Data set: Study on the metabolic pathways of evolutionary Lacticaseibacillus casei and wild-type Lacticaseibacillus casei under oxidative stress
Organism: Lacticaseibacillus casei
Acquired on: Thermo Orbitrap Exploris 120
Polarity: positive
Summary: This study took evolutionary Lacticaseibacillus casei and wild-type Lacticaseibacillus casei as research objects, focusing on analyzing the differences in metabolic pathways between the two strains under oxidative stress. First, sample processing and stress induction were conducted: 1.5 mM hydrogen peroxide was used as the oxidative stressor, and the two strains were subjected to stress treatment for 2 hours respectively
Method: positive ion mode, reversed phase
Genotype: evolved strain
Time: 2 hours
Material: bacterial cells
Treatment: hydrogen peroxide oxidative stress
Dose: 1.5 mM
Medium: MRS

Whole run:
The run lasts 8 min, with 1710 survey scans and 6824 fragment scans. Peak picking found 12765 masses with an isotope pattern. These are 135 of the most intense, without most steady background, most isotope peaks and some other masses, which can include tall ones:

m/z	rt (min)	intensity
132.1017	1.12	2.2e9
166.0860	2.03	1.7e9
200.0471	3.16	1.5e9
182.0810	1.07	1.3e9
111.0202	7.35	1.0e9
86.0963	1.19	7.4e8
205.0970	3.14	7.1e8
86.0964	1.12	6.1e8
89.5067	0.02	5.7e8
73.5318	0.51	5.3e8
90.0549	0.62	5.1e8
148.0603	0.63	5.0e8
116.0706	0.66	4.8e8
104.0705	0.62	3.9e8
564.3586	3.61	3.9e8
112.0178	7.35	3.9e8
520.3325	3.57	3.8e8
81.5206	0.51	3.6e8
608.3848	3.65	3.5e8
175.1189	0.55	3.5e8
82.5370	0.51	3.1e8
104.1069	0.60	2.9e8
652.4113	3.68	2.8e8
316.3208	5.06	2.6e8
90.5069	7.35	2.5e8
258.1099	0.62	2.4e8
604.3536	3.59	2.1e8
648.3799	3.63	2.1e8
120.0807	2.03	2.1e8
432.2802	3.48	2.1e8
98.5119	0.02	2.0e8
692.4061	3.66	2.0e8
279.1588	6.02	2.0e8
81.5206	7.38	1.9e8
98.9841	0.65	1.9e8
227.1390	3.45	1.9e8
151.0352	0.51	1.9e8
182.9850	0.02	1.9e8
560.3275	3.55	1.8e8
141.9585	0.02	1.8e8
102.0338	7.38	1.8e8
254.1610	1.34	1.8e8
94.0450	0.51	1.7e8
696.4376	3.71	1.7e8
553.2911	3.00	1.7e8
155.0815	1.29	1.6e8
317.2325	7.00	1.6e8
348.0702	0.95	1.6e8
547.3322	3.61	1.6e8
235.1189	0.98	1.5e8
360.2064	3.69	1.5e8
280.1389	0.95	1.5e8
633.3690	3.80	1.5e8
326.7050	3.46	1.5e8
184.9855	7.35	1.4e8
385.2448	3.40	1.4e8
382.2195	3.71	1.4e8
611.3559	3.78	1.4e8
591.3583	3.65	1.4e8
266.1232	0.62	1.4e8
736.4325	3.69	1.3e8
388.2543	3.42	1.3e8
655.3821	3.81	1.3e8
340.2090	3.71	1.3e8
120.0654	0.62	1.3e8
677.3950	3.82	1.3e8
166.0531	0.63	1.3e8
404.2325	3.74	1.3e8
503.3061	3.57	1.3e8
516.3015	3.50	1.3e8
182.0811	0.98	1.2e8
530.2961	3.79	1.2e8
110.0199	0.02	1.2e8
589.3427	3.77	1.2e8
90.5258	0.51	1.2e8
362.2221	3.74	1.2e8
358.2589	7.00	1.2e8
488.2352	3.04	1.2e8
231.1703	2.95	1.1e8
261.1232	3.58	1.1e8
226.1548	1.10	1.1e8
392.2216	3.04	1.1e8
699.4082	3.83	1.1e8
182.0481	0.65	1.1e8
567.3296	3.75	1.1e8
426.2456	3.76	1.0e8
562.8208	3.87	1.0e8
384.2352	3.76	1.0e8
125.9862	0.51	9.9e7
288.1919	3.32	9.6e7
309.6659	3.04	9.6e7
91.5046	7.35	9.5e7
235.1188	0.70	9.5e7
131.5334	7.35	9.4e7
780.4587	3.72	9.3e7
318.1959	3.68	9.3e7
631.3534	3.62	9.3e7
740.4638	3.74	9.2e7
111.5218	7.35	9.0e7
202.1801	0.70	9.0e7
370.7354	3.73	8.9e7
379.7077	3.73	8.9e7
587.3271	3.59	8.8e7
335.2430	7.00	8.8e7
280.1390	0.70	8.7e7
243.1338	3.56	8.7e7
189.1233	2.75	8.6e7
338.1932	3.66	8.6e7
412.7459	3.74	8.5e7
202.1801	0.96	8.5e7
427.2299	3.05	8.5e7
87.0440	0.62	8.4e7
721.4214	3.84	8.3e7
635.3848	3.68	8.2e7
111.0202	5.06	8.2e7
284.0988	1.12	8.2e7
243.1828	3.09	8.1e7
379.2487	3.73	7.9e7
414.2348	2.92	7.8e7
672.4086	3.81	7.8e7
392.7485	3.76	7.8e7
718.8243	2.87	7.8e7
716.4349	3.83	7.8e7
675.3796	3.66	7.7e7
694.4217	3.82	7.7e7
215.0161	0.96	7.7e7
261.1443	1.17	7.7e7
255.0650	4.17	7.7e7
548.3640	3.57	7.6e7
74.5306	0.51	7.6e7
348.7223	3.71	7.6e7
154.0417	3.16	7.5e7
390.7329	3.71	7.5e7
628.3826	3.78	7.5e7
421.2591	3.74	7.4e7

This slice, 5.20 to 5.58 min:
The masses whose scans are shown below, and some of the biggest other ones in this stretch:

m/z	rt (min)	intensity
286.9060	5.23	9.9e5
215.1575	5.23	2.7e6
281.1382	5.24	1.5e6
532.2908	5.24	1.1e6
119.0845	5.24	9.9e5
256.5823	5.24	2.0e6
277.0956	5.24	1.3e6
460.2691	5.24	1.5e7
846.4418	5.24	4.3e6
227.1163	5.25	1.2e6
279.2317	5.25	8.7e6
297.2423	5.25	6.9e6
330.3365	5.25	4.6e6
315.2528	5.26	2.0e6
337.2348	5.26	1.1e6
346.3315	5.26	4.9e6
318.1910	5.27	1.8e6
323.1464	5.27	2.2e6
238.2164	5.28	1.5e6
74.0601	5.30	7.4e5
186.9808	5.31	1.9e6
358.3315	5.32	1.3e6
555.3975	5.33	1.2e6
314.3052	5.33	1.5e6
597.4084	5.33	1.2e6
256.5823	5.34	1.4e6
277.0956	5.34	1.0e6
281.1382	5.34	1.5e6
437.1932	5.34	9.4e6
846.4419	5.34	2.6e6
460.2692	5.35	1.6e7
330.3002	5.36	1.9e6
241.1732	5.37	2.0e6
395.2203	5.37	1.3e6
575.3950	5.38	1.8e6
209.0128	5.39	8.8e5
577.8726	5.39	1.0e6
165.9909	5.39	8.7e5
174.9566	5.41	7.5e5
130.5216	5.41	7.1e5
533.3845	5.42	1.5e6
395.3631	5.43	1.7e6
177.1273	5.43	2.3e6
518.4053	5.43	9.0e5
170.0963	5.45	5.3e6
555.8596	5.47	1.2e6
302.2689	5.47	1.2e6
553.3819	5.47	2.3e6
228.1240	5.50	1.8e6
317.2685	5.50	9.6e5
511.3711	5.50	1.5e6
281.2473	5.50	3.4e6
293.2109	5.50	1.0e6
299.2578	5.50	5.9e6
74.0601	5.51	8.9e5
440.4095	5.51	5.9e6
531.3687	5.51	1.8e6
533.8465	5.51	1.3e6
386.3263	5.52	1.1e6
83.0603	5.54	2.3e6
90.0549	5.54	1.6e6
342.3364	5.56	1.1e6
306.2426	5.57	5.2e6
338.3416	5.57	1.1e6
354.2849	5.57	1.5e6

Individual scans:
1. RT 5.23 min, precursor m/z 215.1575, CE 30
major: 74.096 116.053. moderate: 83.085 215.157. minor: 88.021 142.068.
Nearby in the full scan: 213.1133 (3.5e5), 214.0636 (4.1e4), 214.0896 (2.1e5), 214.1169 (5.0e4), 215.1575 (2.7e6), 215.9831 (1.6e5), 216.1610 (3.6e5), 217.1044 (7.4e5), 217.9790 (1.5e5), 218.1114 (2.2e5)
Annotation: Fragments: 116.053 C5H10NS+, 83.085 C6H11+, 74.096 C4H12N+. [M+H]+ of C11H22N2S, probably 3-cyclohexyl-1,1-diethylthiourea, CCN(CC)C(=S)NC1CCCCC1. Confidence 0.77. Class: Thioureas.
Candidates for C11H22N2S [M+H]+, with the chance of each: 3-cyclohexyl-1,1-diethylthiourea, CCN(CC)C(=S)NC1CCCCC1, p=0.77 | other, p=0.23

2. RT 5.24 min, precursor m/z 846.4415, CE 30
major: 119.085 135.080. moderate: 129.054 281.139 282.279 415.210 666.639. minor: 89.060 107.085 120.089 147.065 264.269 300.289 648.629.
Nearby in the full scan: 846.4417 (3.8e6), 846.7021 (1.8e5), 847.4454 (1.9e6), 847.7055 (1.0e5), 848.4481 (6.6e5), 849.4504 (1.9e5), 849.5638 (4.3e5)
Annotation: Ion formula probably C48H64NO12+. Another ion of the same compound would help confirm this. Confidence 0.65.

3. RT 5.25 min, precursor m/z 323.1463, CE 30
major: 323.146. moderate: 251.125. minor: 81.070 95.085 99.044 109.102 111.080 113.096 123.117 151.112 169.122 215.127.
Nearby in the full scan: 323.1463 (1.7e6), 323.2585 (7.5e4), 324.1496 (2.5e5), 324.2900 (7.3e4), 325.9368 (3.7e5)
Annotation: Ion formula probably C15H24NaO6+. Confidence 0.81.

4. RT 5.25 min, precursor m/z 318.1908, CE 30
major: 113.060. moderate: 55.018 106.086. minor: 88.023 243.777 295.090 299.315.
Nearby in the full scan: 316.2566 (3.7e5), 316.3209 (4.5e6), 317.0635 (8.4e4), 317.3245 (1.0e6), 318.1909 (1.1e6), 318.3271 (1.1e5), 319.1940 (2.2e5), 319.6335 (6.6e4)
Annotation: Ion formula probably C15H28NO6+. Confidence 0.75.

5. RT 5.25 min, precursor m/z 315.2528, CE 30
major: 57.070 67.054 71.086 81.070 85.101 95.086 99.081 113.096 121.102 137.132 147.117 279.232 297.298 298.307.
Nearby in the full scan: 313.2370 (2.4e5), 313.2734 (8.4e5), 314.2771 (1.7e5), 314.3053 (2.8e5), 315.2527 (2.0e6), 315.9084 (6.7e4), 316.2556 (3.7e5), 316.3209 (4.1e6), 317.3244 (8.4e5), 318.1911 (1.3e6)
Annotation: Losses from the precursor: 2 H2O to 279.232. Assigned product ions: 279.232 C18H31O2+, 113.096 C7H13O+, 95.086 C7H11+, 81.070 C6H9+. Tentatively the lipid FA 18:1;O2 (C18H34O4, [M+H]+). Confidence 0.69.

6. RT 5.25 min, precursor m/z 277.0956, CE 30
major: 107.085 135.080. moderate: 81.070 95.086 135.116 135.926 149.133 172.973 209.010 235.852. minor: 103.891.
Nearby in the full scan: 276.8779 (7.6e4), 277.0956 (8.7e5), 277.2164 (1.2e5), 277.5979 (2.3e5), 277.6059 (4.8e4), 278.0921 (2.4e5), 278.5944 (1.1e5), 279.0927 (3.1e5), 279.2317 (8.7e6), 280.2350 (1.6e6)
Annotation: By mass alone: 135.080 C9H11O+, 107.085 C8H11+, 95.086 C7H11+, 81.070 C6H9+.

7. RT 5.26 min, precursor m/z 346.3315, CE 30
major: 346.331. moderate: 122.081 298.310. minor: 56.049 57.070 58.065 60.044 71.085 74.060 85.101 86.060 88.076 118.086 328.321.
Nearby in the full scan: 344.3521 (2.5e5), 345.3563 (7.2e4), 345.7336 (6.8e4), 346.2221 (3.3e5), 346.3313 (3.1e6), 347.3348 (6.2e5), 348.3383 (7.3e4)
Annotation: Losses from the precursor: H2O to 328.321. Fragment formulas: 298.310 C19H40NO+, 122.081 C4H12NO3+. Tentatively N,N-bis(2-hydroxyethyl)hexadecan-1-amine oxide, CCCCCCCCCCCCCCCC[N+]([O-])(CCO)CCO or a related isomer (C20H43NO3, [M+H]+). Confidence 0.61. Class: Organonitrogen compounds.

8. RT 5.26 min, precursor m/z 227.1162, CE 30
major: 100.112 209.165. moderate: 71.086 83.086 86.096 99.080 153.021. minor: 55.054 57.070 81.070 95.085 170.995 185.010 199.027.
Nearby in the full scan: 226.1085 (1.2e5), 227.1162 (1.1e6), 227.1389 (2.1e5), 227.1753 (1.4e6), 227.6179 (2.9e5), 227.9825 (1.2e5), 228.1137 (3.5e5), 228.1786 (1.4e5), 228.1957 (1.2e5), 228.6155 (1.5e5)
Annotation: By mass alone: 100.112 C6H14N+, 99.080 C6H11O+, 86.096 C5H12N+, 83.086 C6H11+, 71.086 C5H11+. The spectrum may be mixed.

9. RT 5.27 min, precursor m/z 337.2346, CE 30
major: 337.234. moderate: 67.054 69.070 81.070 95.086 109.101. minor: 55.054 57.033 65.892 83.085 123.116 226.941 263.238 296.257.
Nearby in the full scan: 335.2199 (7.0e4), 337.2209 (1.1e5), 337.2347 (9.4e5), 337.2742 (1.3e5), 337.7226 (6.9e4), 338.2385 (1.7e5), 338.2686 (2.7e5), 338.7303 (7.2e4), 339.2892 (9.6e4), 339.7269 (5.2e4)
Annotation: Elutes with scan 5, and together they fit one molecule, C18H34O4, as [M+H]+ there and [M+Na]+ here. That would make the ion C18H34NaO4+.

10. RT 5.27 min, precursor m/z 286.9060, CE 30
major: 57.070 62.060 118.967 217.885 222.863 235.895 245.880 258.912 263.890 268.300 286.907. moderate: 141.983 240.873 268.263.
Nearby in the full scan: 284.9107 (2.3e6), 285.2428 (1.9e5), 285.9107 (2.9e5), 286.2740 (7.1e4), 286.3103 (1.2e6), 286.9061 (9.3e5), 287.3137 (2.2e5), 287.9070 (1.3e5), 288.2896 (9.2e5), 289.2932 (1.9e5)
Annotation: Reads as inorganic or metal-containing ion. Confidence 0.80. The spectrum may be mixed.

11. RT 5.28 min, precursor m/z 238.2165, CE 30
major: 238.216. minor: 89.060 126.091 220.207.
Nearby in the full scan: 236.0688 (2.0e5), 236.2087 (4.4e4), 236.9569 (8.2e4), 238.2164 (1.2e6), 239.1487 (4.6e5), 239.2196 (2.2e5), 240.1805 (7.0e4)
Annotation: Losses from the precursor: H2O to 220.207. Composition C15H28NO+; not identified further.

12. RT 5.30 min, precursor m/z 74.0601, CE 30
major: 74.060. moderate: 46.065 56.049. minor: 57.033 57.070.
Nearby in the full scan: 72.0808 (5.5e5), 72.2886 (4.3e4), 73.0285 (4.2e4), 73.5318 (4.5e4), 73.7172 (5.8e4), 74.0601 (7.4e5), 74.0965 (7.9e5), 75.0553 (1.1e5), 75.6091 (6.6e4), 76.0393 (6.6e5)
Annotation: Losses from the precursor: NH3 to 57.033, H2O to 56.049, CO to 46.065. Likely formula C3H7NO ([M+H]+, ion C3H8NO+). Confidence 0.86. The spectrum may be mixed.
Candidates for C3H7NO [M+H]+, with the chance of each: Aminoacetone, CC(=O)CN, p=0.23 | Propanamide, CCC(N)=O, p=0.09 | 2-aminoprop-2-en-1-ol, C=C(N)CO, p=0.03 | other, p=0.65

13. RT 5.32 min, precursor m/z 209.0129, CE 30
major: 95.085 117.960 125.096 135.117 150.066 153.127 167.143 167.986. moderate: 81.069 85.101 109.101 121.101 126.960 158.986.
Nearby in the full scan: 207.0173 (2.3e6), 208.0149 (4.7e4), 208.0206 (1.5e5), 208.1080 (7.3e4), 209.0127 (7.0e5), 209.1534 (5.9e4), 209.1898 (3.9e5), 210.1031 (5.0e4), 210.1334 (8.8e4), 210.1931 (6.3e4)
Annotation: No confident match or formula.

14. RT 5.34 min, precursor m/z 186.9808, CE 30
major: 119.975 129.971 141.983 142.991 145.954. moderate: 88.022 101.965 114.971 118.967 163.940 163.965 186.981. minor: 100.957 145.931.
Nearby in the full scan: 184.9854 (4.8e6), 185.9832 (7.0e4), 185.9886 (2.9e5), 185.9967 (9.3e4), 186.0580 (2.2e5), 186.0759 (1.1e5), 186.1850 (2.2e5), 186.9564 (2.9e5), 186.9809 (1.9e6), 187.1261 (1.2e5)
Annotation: Reads as inorganic or metal-containing ion. Confidence 0.80.

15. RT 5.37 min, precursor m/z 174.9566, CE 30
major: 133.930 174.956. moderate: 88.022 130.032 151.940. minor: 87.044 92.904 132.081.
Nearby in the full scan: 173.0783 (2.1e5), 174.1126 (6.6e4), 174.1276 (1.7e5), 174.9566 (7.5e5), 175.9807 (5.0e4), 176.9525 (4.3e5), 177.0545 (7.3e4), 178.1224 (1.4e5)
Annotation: Reads as inorganic or metal-containing ion. Confidence 0.80.

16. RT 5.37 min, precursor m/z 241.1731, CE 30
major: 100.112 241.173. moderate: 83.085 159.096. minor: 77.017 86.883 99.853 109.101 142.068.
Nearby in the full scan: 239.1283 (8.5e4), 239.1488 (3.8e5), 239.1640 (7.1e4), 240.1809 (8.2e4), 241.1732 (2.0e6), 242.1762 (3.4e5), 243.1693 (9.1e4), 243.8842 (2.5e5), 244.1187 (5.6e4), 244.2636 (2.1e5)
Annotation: Fragments: 159.096 C7H15N2S+, 100.112 C6H14N+, 83.085 C6H11+. [M+H]+ of C13H24N2S, probably N,N'-Dicyclohexylthiourea, S=C(NC1CCCCC1)NC1CCCCC1. Confidence 0.90. Class: Thioureas.
Candidates for C13H24N2S [M+H]+, with the chance of each: N,N'-Dicyclohexylthiourea, S=C(NC1CCCCC1)NC1CCCCC1, p=0.90 | other, p=0.10

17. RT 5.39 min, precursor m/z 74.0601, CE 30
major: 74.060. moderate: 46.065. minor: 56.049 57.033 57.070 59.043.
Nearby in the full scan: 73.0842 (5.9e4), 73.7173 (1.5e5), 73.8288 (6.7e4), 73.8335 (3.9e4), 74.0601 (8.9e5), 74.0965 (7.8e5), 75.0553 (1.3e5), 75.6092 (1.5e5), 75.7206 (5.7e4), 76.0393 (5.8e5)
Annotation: Losses from the precursor: H2O to 56.049, CO to 46.065. Likely formula C3H7NO ([M+H]+, ion C3H8NO+). Confidence 0.99. The spectrum may be mixed.
Candidates for C3H7NO [M+H]+, with the chance of each: Dimethylformamide, CN(C)C=O, p=0.22 | Aminoacetone, CC(=O)CN, p=0.08 | N-Methylacetamide, CNC(C)=O, p=0.08 | Propanamide, CCC(N)=O, p=0.04 | 3-Aminopropanal, NCCC=O, p=0.03 | other, p=0.55

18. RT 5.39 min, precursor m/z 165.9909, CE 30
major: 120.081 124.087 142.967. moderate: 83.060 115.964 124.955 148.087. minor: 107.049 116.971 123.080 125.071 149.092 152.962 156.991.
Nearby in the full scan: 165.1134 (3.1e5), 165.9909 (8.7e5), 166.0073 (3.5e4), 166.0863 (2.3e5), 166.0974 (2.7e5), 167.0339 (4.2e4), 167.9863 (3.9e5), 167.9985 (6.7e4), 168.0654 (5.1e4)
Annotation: Unknown.

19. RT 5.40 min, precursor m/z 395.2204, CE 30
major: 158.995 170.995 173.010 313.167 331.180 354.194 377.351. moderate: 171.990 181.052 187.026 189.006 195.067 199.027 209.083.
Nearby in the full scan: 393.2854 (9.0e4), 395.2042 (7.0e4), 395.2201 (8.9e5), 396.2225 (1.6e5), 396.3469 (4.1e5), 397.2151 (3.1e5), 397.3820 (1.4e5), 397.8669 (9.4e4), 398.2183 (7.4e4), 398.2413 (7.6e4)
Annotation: No annotation.

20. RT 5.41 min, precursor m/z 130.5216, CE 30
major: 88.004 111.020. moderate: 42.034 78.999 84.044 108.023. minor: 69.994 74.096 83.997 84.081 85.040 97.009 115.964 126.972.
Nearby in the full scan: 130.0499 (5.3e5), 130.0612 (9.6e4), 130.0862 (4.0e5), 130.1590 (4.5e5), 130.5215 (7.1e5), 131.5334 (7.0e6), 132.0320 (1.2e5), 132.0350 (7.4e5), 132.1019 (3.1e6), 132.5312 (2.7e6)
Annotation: Not annotated. The spectrum may be mixed.

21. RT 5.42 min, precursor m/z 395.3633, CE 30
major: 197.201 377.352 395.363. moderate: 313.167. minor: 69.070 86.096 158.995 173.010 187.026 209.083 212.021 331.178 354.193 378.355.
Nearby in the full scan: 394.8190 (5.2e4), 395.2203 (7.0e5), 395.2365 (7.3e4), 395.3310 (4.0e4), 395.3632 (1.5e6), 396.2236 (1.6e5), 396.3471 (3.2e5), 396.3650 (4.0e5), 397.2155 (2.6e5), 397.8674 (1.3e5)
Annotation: Losses from the precursor: H2O to 377.352. Candidate ion formulas, none certain: C24H47N2O2+, score 0.93. Assuming C24H47N2O2+: peaks explained: 377.352 C24H45N2O+, 197.201 C12H25N2+.

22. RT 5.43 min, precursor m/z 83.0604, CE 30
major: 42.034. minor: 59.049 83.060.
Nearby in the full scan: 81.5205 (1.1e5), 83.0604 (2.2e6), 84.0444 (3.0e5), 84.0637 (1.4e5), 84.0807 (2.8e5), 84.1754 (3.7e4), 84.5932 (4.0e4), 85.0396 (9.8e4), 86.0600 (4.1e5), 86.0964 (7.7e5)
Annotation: Composition C4H7N2+; not identified further. Confidence 0.99.

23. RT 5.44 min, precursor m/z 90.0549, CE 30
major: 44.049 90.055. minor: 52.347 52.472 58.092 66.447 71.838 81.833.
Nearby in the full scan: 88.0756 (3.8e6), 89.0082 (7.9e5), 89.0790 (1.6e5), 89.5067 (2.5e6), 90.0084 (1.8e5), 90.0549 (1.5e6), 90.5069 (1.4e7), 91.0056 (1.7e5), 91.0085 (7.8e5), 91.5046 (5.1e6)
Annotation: Losses from the precursor: CH2O2 to 44.049. Composition C3H8NO2+; not identified further. This scan alone may not settle the call. Confidence 0.98. The spectrum may be mixed.
Candidates for C3H7NO2 [M+H]+, with the chance of each: Alanine, CC(N)C(=O)O, p=0.25 | Sarcosine, CNCC(=O)O, p=0.03 | other, p=0.72

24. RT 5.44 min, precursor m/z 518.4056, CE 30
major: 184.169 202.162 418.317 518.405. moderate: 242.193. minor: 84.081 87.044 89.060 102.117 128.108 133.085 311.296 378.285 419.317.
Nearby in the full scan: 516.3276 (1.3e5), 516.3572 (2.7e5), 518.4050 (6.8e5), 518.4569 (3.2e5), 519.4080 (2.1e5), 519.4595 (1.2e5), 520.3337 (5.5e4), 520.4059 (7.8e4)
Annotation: By mass alone: 89.060 C4H9O2+, 87.044 C4H7O2+, 84.081 C5H10N+.

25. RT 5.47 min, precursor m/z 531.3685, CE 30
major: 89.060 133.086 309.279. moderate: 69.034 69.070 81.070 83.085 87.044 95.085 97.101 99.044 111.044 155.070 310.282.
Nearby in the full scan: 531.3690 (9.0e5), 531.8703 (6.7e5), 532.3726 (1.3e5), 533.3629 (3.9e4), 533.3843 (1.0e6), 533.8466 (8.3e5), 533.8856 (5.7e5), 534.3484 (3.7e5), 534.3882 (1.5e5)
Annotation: By mass alone: 133.086 C6H13O3+, 99.044 C5H7O2+, 95.085 C7H11+, 89.060 C4H9O2+, 87.044 C4H7O2+.

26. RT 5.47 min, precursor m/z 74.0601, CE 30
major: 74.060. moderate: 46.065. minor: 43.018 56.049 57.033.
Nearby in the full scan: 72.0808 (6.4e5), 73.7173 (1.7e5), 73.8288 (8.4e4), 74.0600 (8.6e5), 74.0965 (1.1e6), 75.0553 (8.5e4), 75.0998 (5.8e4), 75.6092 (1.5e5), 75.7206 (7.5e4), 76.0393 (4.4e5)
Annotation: Losses from the precursor: H2O to 56.049, CO to 46.065. Assigned ions: 57.033 C3H5O+, 56.049 C3H6N+, 46.065 C2H8N+, 43.018 C2H3O+. Likely formula C3H7NO ([M+H]+, ion C3H8NO+). Confidence 0.84. The spectrum may be mixed.
Candidates for C3H7NO [M+H]+, with the chance of each: Aminoacetone, CC(=O)CN, p=0.23 | Propanamide, CCC(N)=O, p=0.09 | 2-aminoprop-2-en-1-ol, C=C(N)CO, p=0.03 | other, p=0.65

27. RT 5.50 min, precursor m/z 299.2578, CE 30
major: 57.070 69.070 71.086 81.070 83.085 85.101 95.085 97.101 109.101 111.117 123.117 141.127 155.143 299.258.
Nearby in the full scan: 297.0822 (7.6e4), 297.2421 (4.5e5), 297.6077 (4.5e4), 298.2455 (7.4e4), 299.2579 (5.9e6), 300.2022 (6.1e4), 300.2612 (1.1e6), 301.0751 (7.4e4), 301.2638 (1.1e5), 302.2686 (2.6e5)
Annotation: Fragments: 141.127 C9H17O+, 97.101 C7H13+, 95.085 C7H11+, 81.070 C6H9+, 71.086 C5H11+, 57.070 C4H9+. Likely formula C18H34O3 ([M+H]+, ion C18H35O3+). Confidence 0.84. Class: Fatty Acyls.

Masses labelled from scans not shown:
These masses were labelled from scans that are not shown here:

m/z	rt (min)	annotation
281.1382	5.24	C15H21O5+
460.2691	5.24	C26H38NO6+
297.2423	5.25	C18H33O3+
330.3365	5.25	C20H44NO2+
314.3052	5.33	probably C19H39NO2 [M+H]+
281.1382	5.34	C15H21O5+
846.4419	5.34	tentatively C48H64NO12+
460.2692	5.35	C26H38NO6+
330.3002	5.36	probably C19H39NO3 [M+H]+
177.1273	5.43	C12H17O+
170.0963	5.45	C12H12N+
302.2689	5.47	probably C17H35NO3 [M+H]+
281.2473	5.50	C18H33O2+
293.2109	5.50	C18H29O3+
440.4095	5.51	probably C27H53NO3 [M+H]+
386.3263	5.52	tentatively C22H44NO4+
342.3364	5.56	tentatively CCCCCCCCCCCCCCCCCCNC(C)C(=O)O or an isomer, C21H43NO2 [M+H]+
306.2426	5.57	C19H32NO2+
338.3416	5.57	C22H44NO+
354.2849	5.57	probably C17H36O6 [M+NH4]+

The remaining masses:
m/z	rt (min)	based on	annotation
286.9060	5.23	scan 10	probably an inorganic or metal-containing ion
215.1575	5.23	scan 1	likely 3-cyclohexyl-1,1-diethylthiourea, C11H22N2S [M+H]+, usually a lab contaminant
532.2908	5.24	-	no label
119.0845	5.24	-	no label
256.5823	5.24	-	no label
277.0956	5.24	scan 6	no label
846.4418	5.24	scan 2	tentatively C48H64NO12+
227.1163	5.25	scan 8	no label
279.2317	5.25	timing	probably [M+H-2H2O]+ of the molecule that gives 315.2528 (tentatively FA 18:1;O2)
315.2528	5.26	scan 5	tentatively FA 18:1;O2, C18H34O4 [M+H]+
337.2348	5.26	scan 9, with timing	probably [M+Na]+ of the molecule that gives 315.2528 (tentatively FA 18:1;O2)
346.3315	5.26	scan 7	tentatively N,N-bis(2-hydroxyethyl)hexadecan-1-amine oxide or an isomer, C20H43NO3 [M+H]+, usually a lab contaminant
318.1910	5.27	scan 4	tentatively C15H28NO6+
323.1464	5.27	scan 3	tentatively C15H24NaO6+
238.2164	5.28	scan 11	probably C15H28NO+
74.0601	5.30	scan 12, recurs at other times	probably C3H7NO [M+H]+ (the spectrum may be mixed) (perhaps background, or a peak's tail)
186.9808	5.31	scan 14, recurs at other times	probably an inorganic or metal-containing ion (perhaps background, or a peak's tail)
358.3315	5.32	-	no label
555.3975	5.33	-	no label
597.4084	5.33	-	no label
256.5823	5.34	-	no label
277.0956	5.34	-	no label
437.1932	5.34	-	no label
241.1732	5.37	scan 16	likely N,N'-Dicyclohexylthiourea, C13H24N2S [M+H]+, usually a lab contaminant
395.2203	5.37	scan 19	no label
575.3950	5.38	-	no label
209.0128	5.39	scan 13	no label
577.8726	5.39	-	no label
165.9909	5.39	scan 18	no label
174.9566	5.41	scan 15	probably an inorganic or metal-containing ion
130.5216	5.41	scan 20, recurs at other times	no label (perhaps background, or a peak's tail)
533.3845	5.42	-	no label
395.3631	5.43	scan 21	no label
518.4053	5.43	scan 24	no label
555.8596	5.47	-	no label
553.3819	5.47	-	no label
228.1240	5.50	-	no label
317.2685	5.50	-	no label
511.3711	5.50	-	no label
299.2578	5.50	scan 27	probably C18H34O3 [M+H]+
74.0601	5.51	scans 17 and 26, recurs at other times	probably C3H7NO [M+H]+ (the spectrum may be mixed) (perhaps background, or a peak's tail)
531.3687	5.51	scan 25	no label
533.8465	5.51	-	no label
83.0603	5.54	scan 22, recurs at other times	C4H7N2+ (perhaps background, or a peak's tail)
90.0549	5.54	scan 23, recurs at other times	probably C3H8NO2+ (the spectrum may be mixed) (perhaps background, or a peak's tail)

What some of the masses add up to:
- At 5.26 min, 3 masses probably come from one molecule, tentatively FA 18:1;O2 (C18H34O4): 315.2528 [M+H]+, 337.2348 [M+Na]+ and 279.2317 [M+H-2H2O]+.